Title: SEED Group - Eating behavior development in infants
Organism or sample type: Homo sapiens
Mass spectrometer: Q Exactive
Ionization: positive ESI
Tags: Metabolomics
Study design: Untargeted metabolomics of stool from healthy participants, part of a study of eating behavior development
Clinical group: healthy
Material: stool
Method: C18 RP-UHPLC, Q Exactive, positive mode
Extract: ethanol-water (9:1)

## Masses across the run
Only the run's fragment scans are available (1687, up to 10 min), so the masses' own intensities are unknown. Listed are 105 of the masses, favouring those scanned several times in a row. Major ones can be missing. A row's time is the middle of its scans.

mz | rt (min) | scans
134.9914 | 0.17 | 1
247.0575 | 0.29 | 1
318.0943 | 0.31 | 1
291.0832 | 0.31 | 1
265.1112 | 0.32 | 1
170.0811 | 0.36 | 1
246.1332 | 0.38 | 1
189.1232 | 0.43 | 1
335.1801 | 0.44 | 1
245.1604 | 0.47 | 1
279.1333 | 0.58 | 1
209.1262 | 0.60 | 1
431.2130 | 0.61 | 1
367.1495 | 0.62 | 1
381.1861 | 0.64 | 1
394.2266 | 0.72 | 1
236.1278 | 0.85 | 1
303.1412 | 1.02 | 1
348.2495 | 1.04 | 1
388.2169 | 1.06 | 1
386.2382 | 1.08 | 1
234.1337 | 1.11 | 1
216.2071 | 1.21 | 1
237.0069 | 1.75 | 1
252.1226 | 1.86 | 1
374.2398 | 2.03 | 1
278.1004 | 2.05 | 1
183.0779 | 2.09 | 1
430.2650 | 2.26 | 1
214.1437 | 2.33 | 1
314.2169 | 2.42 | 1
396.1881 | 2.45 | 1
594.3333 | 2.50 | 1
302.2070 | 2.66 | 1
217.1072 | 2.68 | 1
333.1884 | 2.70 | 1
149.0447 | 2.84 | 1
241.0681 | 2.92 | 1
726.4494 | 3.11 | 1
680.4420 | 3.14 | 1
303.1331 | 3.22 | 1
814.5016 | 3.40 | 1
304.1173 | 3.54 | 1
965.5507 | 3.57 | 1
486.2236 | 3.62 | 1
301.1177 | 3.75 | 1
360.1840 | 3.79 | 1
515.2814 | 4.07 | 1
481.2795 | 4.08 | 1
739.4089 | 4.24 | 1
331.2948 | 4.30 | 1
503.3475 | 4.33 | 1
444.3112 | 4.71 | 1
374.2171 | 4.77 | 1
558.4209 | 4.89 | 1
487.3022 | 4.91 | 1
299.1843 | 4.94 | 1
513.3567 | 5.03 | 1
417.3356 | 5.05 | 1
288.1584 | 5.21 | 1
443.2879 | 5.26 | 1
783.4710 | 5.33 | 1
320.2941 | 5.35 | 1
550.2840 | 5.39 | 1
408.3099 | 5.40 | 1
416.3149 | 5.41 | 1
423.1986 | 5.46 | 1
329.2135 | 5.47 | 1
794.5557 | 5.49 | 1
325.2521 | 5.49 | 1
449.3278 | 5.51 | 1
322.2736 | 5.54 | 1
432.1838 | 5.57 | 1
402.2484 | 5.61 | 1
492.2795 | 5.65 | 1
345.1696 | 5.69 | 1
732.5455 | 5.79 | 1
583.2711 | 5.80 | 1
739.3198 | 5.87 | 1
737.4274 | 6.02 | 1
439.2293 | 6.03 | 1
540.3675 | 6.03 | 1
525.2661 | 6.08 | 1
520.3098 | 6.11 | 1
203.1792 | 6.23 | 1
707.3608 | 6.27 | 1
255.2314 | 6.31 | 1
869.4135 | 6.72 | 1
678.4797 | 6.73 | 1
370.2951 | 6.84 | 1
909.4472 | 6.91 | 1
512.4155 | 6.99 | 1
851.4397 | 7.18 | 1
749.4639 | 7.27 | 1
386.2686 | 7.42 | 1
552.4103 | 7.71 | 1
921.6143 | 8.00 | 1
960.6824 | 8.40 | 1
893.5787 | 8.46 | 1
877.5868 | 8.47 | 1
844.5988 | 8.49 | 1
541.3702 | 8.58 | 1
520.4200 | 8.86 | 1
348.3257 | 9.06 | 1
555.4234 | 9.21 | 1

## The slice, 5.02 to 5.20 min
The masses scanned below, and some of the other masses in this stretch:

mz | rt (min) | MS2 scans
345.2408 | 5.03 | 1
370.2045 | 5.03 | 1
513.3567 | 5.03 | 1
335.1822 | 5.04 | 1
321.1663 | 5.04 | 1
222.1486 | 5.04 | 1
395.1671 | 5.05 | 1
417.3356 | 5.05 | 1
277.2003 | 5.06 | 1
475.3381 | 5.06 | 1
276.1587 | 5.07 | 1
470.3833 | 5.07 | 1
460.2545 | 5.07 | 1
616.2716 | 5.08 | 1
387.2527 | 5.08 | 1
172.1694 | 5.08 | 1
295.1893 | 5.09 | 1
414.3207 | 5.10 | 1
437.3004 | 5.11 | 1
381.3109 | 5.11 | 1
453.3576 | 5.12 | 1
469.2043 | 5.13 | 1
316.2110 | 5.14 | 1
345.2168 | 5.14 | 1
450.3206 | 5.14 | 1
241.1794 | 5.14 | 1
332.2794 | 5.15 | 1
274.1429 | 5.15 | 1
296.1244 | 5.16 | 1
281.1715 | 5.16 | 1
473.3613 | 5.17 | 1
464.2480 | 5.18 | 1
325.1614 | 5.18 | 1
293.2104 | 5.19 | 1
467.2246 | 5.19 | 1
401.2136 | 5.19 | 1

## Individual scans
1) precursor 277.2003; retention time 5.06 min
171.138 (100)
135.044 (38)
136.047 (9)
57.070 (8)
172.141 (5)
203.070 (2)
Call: C14H29O5+; most likely C14H28O5 as [M+H]+. No structure assigned. Likely class: Fatty Acyls.
Chance of each structure for C14H28O5 [M+H]+:
  2-[2-(2-hydroxyethoxy)ethoxy]ethyl octanoate, CCCCCCCC(=O)OCCOCCOCCO, p=0.46
  none of these, p=0.54
Peak formulas, by exact mass:
  m/z 171.138 C10H19O2+
  m/z 57.070 C4H9+

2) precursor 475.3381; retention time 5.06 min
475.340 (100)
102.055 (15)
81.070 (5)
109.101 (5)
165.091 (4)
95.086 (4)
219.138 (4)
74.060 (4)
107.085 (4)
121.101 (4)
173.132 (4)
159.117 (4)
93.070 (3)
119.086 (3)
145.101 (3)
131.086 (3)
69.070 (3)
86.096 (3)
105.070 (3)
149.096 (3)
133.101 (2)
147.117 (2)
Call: Ranked ion formulas (unconfirmed): C24H47N2O7+ 0.19. Low-mass fragments fit 173.132 C13H17+, 159.117 C12H15+, 149.096 C10H13O+, 147.117 C11H15+, 145.101 C11H13+, 133.101 C10H13+, 131.086 C10H11+, 121.101 C9H13+, 119.086 C9H11+, 109.101 C8H13+, 107.085 C8H11+, 105.070 C8H9+, 102.055 C4H8NO2+, 95.086 C7H11+, 93.070 C7H9+, 86.096 C5H12N+, 81.070 C6H9+, 74.060 C3H8NO+, 69.070 C5H9+. Possible markers: 86.096 (leucine or isoleucine immonium).

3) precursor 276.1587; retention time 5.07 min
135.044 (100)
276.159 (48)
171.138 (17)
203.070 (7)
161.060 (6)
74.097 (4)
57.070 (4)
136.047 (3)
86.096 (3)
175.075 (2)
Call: The ion is C16H22NO3+. Likely class: Benzodioxoles.
Peak formulas, by exact mass:
  m/z 276.159 C16H22NO3+ (precursor)
  m/z 203.070 C12H11O3+
  m/z 171.138 C10H19O2+
  m/z 161.060 C10H9O2+
  m/z 135.044 C8H7O2+
  m/z 74.097 C4H12N+
  m/z 57.070 C4H9+

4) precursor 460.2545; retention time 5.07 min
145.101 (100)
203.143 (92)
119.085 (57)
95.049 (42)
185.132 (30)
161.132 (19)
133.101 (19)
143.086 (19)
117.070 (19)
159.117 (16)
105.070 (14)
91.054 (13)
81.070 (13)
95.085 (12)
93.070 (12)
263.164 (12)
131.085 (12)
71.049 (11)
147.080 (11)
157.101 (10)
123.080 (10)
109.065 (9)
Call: C22H38NO9+; most likely C22H34O9 as [M+NH4]+. No structure assigned.
Peak formulas, by exact mass:
  m/z 263.164 C16H23O3+
  m/z 203.143 C14H19O+
  m/z 185.132 C14H17+
  m/z 161.132 C12H17+
  m/z 159.117 C12H15+
  m/z 157.101 C12H13+
  m/z 147.080 C10H11O+
  m/z 145.101 C11H13+
  m/z 143.086 C11H11+
  m/z 133.101 C10H13+
  m/z 131.085 C10H11+
  m/z 123.080 C8H11O+
  m/z 119.085 C9H11+
  m/z 117.070 C9H9+
  m/z 109.065 C7H9O+
  m/z 105.070 C8H9+
  m/z 95.085 C7H11+
  m/z 95.049 C6H7O+
  m/z 93.070 C7H9+
  m/z 91.054 C7H7+
  m/z 81.070 C6H9+
  m/z 71.049 C4H7O+

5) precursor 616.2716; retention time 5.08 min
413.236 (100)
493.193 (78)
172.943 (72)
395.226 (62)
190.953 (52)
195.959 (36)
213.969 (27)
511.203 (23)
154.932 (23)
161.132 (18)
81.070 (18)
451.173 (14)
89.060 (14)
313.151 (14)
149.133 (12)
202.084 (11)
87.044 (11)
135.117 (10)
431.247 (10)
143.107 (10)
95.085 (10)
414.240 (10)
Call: Low-mass fragments fit 161.132 C12H17+, 149.133 C11H17+, 135.117 C10H15+, 95.085 C7H11+, 89.060 C4H9O2+, 87.044 C4H7O2+, 81.070 C6H9+.

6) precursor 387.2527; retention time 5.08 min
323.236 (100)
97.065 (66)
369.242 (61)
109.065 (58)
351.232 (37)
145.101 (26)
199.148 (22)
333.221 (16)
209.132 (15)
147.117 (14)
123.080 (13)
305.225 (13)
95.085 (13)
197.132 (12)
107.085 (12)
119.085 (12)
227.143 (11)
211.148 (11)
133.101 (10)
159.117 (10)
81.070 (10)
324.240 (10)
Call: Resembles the [M+H]+ spectrum of Prorenoate (CC12CCC(=O)C=C1C1CC1C1C2CCC2(C)C1CCC2(O)CCC(=O)O, m/z 373.2373); the precursor differs by +CH2. Likely C24H34O4, observed as [M+H]+. Treat the relationship as a lead only.
Peak formulas, by exact mass:
  m/z 369.242 C24H33O3+
  m/z 351.232 C24H31O2+
  m/z 333.221 C24H29O+
  m/z 227.143 C16H19O+
  m/z 209.132 C16H17+
  m/z 199.148 C15H19+
  m/z 197.132 C15H17+
  m/z 159.117 C12H15+
  m/z 147.117 C11H15+
  m/z 145.101 C11H13+
  m/z 133.101 C10H13+
  m/z 123.080 C8H11O+
  m/z 119.085 C9H11+
  m/z 109.065 C7H9O+
  m/z 107.085 C8H11+
  m/z 97.065 C6H9O+
  m/z 95.085 C7H11+
  m/z 81.070 C6H9+

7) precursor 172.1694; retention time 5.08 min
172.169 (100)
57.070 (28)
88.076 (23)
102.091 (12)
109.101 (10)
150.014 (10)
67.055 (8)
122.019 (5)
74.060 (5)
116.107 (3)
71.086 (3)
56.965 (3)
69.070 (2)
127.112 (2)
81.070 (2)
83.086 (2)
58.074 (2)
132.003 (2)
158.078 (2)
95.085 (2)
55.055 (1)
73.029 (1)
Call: Tentatively Decanamide, CCCCCCCCCC(N)=O (C10H21NO, [M+H]+).
Chance of each structure for C10H21NO [M+H]+:
  Decanamide, CCCCCCCCCC(N)=O, p=0.69
  none of these, p=0.31
Peak formulas, by exact mass:
  m/z 172.169 C10H22NO+ (precursor)
  m/z 127.112 C8H15O+
  m/z 116.107 C6H14NO+
  m/z 109.101 C8H13+
  m/z 102.091 C5H12NO+
  m/z 95.085 C7H11+
  m/z 88.076 C4H10NO+
  m/z 83.086 C6H11+
  m/z 81.070 C6H9+
  m/z 74.060 C3H8NO+
  m/z 71.086 C5H11+
  m/z 69.070 C5H9+
  m/z 67.055 C5H7+
  m/z 57.070 C4H9+
  m/z 55.055 C4H7+

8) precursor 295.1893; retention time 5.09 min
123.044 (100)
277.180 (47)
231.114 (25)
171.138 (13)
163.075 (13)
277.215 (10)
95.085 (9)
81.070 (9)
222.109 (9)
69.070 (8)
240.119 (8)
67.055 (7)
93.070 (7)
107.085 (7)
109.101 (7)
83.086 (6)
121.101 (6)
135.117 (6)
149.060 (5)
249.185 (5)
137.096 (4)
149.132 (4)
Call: The ion is C17H27O4+.
Peak formulas, by exact mass:
  m/z 277.180 C17H25O3+
  m/z 249.185 C16H25O2+
  m/z 171.138 C10H19O2+
  m/z 163.075 C10H11O2+
  m/z 149.060 C9H9O2+
  m/z 137.096 C9H13O+
  m/z 135.117 C10H15+
  m/z 123.044 C7H7O2+
  m/z 121.101 C9H13+
  m/z 109.101 C8H13+
  m/z 107.085 C8H11+
  m/z 95.085 C7H11+
  m/z 93.070 C7H9+
  m/z 83.086 C6H11+
  m/z 81.070 C6H9+
  m/z 69.070 C5H9+
  m/z 67.055 C5H7+

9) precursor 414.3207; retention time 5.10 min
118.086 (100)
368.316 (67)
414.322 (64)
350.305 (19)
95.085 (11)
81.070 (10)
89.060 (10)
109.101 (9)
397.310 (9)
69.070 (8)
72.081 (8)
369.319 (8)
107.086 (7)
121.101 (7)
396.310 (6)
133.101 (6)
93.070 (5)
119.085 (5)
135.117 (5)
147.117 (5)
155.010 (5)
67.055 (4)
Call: C23H44NO5+; most likely C23H43NO5 as [M+H]+. No structure assigned.
Chance of each structure for C23H43NO5 [M+H]+:
  18-[[(1S)-1-carboxybutyl]amino]-18-oxooctadecanoic acid, CCCC(NC(=O)CCCCCCCCCCCCCCCCC(=O)O)C(=O)O, p=0.19
  CC(C)C(NC(=O)CCCCCCCCCCCCCCCCC(=O)O)C(=O)O (in silico), p=0.10
  Glu-C18:0, CCCCCCCCCCCCCCCCCC(=O)NC(CCC(=O)O)C(=O)O, p=0.03
  none of these, p=0.68
Peak formulas, by exact mass:
  m/z 414.322 C23H44NO5+ (precursor)
  m/z 396.310 C23H42NO4+
  m/z 368.316 C22H42NO3+
  m/z 350.305 C22H40NO2+
  m/z 147.117 C11H15+
  m/z 135.117 C10H15+
  m/z 133.101 C10H13+
  m/z 121.101 C9H13+
  m/z 119.085 C9H11+
  m/z 118.086 C5H12NO2+
  m/z 109.101 C8H13+
  m/z 107.086 C8H11+
  m/z 95.085 C7H11+
  m/z 93.070 C7H9+
  m/z 81.070 C6H9+
  m/z 72.081 C4H10N+
  m/z 69.070 C5H9+
  m/z 67.055 C5H7+

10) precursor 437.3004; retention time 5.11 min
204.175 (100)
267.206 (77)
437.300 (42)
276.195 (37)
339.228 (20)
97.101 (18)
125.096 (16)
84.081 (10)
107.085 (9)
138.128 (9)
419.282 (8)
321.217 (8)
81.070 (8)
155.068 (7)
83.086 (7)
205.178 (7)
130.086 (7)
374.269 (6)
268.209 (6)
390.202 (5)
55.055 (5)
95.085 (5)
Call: Ion formula probably C24H41N2O5+.
Peak formulas, by exact mass:
  m/z 437.300 C24H41N2O5+ (precursor)
  m/z 374.269 C23H36NO3+
  m/z 339.228 C18H31N2O4+
  m/z 321.217 C18H29N2O3+
  m/z 276.195 C17H26NO2+
  m/z 267.206 C15H27N2O2+
  m/z 204.175 C14H22N+
  m/z 138.128 C9H16N+
  m/z 130.086 C6H12NO2+
  m/z 125.096 C8H13O+
  m/z 107.085 C8H11+
  m/z 97.101 C7H13+
  m/z 95.085 C7H11+
  m/z 84.081 C5H10N+
  m/z 83.086 C6H11+
  m/z 81.070 C6H9+
  m/z 55.055 C4H7+

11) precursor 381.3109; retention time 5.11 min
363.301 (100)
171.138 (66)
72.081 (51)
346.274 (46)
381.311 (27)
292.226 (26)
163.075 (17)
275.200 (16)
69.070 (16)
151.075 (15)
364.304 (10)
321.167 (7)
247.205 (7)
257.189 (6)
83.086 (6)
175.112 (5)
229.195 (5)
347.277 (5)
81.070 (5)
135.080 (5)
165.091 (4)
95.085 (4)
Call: The ion is C22H41N2O3+.
Peak formulas, by exact mass:
  m/z 381.311 C22H41N2O3+ (precursor)
  m/z 363.301 C22H39N2O2+
  m/z 346.274 C22H36NO2+
  m/z 292.226 C18H30NO2+
  m/z 247.205 C17H27O+
  m/z 175.112 C12H15O+
  m/z 171.138 C10H19O2+
  m/z 165.091 C10H13O2+
  m/z 163.075 C10H11O2+
  m/z 151.075 C9H11O2+
  m/z 135.080 C9H11O+
  m/z 95.085 C7H11+
  m/z 83.086 C6H11+
  m/z 81.070 C6H9+
  m/z 72.081 C4H10N+
  m/z 69.070 C5H9+

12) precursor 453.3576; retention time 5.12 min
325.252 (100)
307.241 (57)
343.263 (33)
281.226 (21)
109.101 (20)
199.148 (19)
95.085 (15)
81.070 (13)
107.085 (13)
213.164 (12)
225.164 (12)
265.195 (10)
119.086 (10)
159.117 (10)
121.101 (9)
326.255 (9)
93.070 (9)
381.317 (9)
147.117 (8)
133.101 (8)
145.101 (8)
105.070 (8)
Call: The ion is C27H49O5+. Some main peaks are unassigned, so the spectrum may be mixed.

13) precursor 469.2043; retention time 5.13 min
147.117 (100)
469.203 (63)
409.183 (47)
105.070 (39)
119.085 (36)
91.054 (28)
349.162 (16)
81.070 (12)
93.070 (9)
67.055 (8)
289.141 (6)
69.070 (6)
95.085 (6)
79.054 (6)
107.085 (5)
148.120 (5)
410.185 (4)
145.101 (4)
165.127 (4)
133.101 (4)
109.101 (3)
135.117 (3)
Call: C21H34NaO10+; most likely C21H34O10 as [M+Na]+. No structure assigned. Likely class: Carboxylic acids and derivatives.
Peak formulas, by exact mass:
  m/z 469.203 C21H34NaO10+ (precursor)
  m/z 409.183 C19H30NaO8+
  m/z 349.162 C17H26NaO6+
  m/z 289.141 C15H22NaO4+
  m/z 147.117 C11H15+
  m/z 119.085 C9H11+
  m/z 107.085 C8H11+
  m/z 105.070 C8H9+
  m/z 95.085 C7H11+
  m/z 93.070 C7H9+
  m/z 91.054 C7H7+
  m/z 81.070 C6H9+
  m/z 79.054 C6H7+
  m/z 69.070 C5H9+
  m/z 67.055 C5H7+

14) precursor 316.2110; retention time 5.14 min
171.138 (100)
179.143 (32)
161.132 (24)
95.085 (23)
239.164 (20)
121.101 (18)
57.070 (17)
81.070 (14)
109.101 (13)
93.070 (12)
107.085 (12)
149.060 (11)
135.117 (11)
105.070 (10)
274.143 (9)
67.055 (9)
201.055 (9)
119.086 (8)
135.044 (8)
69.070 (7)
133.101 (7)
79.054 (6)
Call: C16H30NO5+; most likely C16H26O5 as [M+NH4]+. No structure assigned.
Peak formulas, by exact mass:
  m/z 239.164 C14H23O3+
  m/z 179.143 C12H19O+
  m/z 171.138 C10H19O2+
  m/z 161.132 C12H17+
  m/z 149.060 C9H9O2+
  m/z 135.117 C10H15+
  m/z 135.044 C8H7O2+
  m/z 133.101 C10H13+
  m/z 121.101 C9H13+
  m/z 119.086 C9H11+
  m/z 109.101 C8H13+
  m/z 107.085 C8H11+
  m/z 105.070 C8H9+
  m/z 95.085 C7H11+
  m/z 93.070 C7H9+
  m/z 81.070 C6H9+
  m/z 79.054 C6H7+
  m/z 69.070 C5H9+
  m/z 67.055 C5H7+
  m/z 57.070 C4H9+

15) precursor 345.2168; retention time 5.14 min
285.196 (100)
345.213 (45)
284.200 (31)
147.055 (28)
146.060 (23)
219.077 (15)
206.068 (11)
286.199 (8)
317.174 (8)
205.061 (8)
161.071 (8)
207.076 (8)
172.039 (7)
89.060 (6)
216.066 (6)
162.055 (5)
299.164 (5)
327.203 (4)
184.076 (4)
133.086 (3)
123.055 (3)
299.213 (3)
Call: C20H29N2O3+; most likely C20H28N2O3 as [M+H]+. No structure assigned.
Peak formulas, by exact mass:
  m/z 299.164 C19H23O3+
  m/z 285.196 C18H25N2O+
  m/z 284.200 C19H26NO+
  m/z 219.077 C11H11N2O3+
  m/z 216.066 C12H10NO3+
  m/z 207.076 C10H11N2O3+
  m/z 206.068 C10H10N2O3+•
  m/z 205.061 C10H9N2O3+
  m/z 172.039 C10H6NO2+
  m/z 162.055 C9H8NO2+
  m/z 161.071 C9H9N2O+
  m/z 147.055 C8H7N2O+
  m/z 146.060 C9H8NO+

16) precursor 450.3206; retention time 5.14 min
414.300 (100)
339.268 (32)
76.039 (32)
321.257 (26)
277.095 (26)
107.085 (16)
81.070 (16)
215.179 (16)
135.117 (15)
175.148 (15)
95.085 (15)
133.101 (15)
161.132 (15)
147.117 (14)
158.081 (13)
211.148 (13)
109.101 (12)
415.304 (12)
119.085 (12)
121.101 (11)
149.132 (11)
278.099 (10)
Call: C26H43NO5, seen as [M+H]+. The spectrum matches Glycoursodeoxycholic acid, CC(CCC(=O)NCC(=O)O)C1CCC2C3C(O)CC4CC(O)CCC4(C)C3CCC12C (MSI level 2). The spectrum does not separate it from glycodeoxycholic acid (CC(CCC(=O)NCC(=O)O)C1CCC2C3CCC4CC(O)CCC4(C)C3CC(O)C12C). Compound class: Lipids and lipid-like molecules > Steroids and steroid derivatives.
Peak formulas, by exact mass:
  m/z 414.300 C26H40NO3+
  m/z 339.268 C24H35O+
  m/z 321.257 C24H33+
  m/z 215.179 C16H23+
  m/z 211.148 C16H19+
  m/z 175.148 C13H19+
  m/z 161.132 C12H17+
  m/z 158.081 C7H12NO3+
  m/z 149.132 C11H17+
  m/z 147.117 C11H15+
  m/z 135.117 C10H15+
  m/z 133.101 C10H13+
  m/z 121.101 C9H13+
  m/z 119.085 C9H11+
  m/z 109.101 C8H13+
  m/z 107.085 C8H11+
  m/z 95.085 C7H11+
  m/z 81.070 C6H9+
  m/z 76.039 C2H6NO2+

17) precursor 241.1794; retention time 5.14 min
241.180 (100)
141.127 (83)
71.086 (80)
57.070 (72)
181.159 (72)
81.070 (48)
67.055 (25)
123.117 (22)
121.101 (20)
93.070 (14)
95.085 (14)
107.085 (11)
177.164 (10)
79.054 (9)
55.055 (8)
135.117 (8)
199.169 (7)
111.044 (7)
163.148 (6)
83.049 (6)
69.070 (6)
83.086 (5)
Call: The ion is C14H25O3+.
Chance of each structure for C14H26O4 [M+H-H2O]+:
  CCCCCCCCC(=O)CCC(O)CC(=O)O (in silico), p=0.09
  6-hydroxy-4-oxotetradecanoic acid, CCCCCCCCC(O)CC(=O)CCC(=O)O, p=0.04
  none of these, p=0.87
Peak formulas, by exact mass:
  m/z 241.180 C14H25O3+ (precursor)
  m/z 199.169 C12H23O2+
  m/z 181.159 C12H21O+
  m/z 177.164 C13H21+
  m/z 163.148 C12H19+
  m/z 141.127 C9H17O+
  m/z 135.117 C10H15+
  m/z 123.117 C9H15+
  m/z 121.101 C9H13+
  m/z 111.044 C6H7O2+
  m/z 107.085 C8H11+
  m/z 95.085 C7H11+
  m/z 93.070 C7H9+
  m/z 83.086 C6H11+
  m/z 83.049 C5H7O+
  m/z 81.070 C6H9+
  m/z 79.054 C6H7+
  m/z 71.086 C5H11+
  m/z 69.070 C5H9+
  m/z 67.055 C5H7+
  m/z 57.070 C4H9+
  m/z 55.055 C4H7+

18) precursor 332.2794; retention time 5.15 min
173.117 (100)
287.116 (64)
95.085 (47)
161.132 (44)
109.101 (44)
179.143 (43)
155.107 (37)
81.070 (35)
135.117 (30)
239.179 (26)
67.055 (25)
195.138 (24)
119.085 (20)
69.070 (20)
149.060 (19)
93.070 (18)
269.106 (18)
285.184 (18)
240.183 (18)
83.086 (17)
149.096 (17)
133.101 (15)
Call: C18H38NO4+; most likely C18H34O4 as [M+NH4]+. No structure assigned. Likely class: Fatty Acyls.
Peak formulas, by exact mass:
  m/z 179.143 C12H19O+
  m/z 173.117 C9H17O3+
  m/z 161.132 C12H17+
  m/z 155.107 C9H15O2+
  m/z 149.096 C10H13O+
  m/z 135.117 C10H15+
  m/z 133.101 C10H13+
  m/z 119.085 C9H11+
  m/z 109.101 C8H13+
  m/z 95.085 C7H11+
  m/z 93.070 C7H9+
  m/z 83.086 C6H11+
  m/z 81.070 C6H9+
  m/z 69.070 C5H9+
  m/z 67.055 C5H7+

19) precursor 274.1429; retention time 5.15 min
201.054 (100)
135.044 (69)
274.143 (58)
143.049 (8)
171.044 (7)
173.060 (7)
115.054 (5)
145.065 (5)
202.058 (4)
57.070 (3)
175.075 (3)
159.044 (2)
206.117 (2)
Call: Piperlonguminine, C16H19NO3, [M+H]+, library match (level 2). SMILES CC(C)CNC(=O)C=CC=Cc1ccc2c(c1)OCO2.
Peak formulas, by exact mass:
  m/z 274.143 C16H20NO3+ (precursor)
  m/z 206.117 C12H16NO2+
  m/z 201.054 C12H9O3+ (*C(=O)C=CC=Cc1ccc2c(c1)OCO2)
  m/z 175.075 C11H11O2+ (*C=CC=Cc1ccc2c(c1)OCO2)
  m/z 173.060 C11H9O2+ (*C=CC=Cc1ccc2c(c1)OCO2)
  m/z 171.044 C11H7O2+
  m/z 159.044 C10H7O2+
  m/z 145.065 C10H9O+
  m/z 143.049 C10H7O+
  m/z 135.044 C8H7O2+
  m/z 115.054 C9H7+
  m/z 57.070 C4H9+ (*CC(C)C)

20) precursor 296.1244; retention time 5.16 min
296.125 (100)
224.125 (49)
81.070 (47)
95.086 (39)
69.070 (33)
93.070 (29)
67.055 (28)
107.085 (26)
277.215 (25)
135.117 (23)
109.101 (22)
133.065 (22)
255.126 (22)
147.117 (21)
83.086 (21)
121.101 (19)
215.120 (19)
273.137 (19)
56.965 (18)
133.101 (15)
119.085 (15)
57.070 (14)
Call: Elutes with scan 19, and the two masses fit one molecule, C16H19NO3, as [M+H]+ there and [M+Na]+ here. That would make the ion C16H19NNaO3+.
Peak formulas, by exact mass:
  m/z 296.125 C16H19NNaO3+ (precursor)
  m/z 273.137 C16H19NO3+•
  m/z 255.126 C16H17NO2+•
  m/z 147.117 C11H15+
  m/z 135.117 C10H15+
  m/z 133.101 C10H13+
  m/z 133.065 C9H9O+
  m/z 121.101 C9H13+
  m/z 119.085 C9H11+
  m/z 109.101 C8H13+
  m/z 107.085 C8H11+
  m/z 95.086 C7H11+
  m/z 93.070 C7H9+
  m/z 83.086 C6H11+
  m/z 81.070 C6H9+
  m/z 69.070 C5H9+
  m/z 67.055 C5H7+
  m/z 57.070 C4H9+

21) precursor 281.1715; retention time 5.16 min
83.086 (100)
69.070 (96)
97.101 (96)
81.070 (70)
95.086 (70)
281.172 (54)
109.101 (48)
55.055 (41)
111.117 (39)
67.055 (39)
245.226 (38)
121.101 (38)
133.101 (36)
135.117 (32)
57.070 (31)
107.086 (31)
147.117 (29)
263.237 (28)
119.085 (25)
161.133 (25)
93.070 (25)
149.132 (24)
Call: Ion formula probably C14H26NaO4+.
Peak formulas, by exact mass:
  m/z 281.172 C14H26NaO4+ (precursor)
  m/z 161.133 C12H17+
  m/z 149.132 C11H17+
  m/z 147.117 C11H15+
  m/z 135.117 C10H15+
  m/z 133.101 C10H13+
  m/z 121.101 C9H13+
  m/z 119.085 C9H11+
  m/z 111.117 C8H15+
  m/z 109.101 C8H13+
  m/z 107.086 C8H11+
  m/z 97.101 C7H13+
  m/z 95.086 C7H11+
  m/z 93.070 C7H9+
  m/z 83.086 C6H11+
  m/z 81.070 C6H9+
  m/z 69.070 C5H9+
  m/z 67.055 C5H7+
  m/z 57.070 C4H9+
  m/z 55.055 C4H7+

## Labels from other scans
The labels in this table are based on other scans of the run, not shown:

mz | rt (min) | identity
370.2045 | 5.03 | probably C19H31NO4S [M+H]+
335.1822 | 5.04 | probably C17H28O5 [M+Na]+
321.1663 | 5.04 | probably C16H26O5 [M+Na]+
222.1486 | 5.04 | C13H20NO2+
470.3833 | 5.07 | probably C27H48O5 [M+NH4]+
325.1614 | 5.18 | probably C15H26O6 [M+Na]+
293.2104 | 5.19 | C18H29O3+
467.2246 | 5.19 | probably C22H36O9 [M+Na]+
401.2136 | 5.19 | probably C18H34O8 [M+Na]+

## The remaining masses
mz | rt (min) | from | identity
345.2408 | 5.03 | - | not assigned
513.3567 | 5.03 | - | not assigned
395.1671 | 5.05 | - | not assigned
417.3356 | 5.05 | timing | probably [M+H-2H2O]+ of the molecule that gives 470.3833 (C27H48O5)
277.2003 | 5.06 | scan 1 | probably C14H28O5 [M+H]+
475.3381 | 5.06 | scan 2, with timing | probably [M+Na]+ of the molecule that gives 470.3833 (C27H48O5)
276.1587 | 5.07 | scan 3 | C16H22NO3+
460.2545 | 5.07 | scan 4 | probably C22H34O9 [M+NH4]+
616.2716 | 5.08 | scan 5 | not assigned
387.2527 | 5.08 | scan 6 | probably C24H34O4 [M+H]+
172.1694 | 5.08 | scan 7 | tentatively Decanamide, C10H21NO [M+H]+
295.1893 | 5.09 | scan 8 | C17H27O4+
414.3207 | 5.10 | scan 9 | probably C23H43NO5 [M+H]+
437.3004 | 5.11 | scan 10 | tentatively C24H41N2O5+
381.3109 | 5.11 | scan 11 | C22H41N2O3+
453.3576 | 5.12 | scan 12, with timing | probably [M+H]+ of the molecule that gives 470.3833 (C27H48O5)
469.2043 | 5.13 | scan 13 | probably C21H34O10 [M+Na]+
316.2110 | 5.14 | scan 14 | probably C16H26O5 [M+NH4]+
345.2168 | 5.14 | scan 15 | probably C20H28N2O3 [M+H]+
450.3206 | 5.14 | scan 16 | putatively Glycoursodeoxycholic acid or an isomer, C26H43NO5 [M+H]+
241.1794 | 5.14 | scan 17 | C14H25O3+
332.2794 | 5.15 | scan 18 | probably C18H34O4 [M+NH4]+
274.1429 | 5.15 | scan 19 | putatively Piperlonguminine, C16H19NO3 [M+H]+
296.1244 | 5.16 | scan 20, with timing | probably [M+Na]+ of the molecule that gives 274.1429 (putatively Piperlonguminine)
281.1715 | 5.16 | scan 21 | tentatively C14H26NaO4+
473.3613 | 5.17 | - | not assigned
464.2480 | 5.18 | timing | probably [M+NH4]+ of the molecule that gives 469.2043 (C21H34O10)

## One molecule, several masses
- At 5.07 min, 4 masses probably come from one molecule, C27H48O5: 470.3833 [M+NH4]+, 453.3576 [M+H]+, 475.3381 [M+Na]+ and 417.3356 [M+H-2H2O]+.
- At 5.13 min, 2 masses probably come from one molecule, C21H34O10: 469.2043 [M+Na]+ and 464.2480 [M+NH4]+.
- At 5.15 min, 2 masses probably come from one molecule, putatively Piperlonguminine (C16H19NO3): 274.1429 [M+H]+ and 296.1244 [M+Na]+.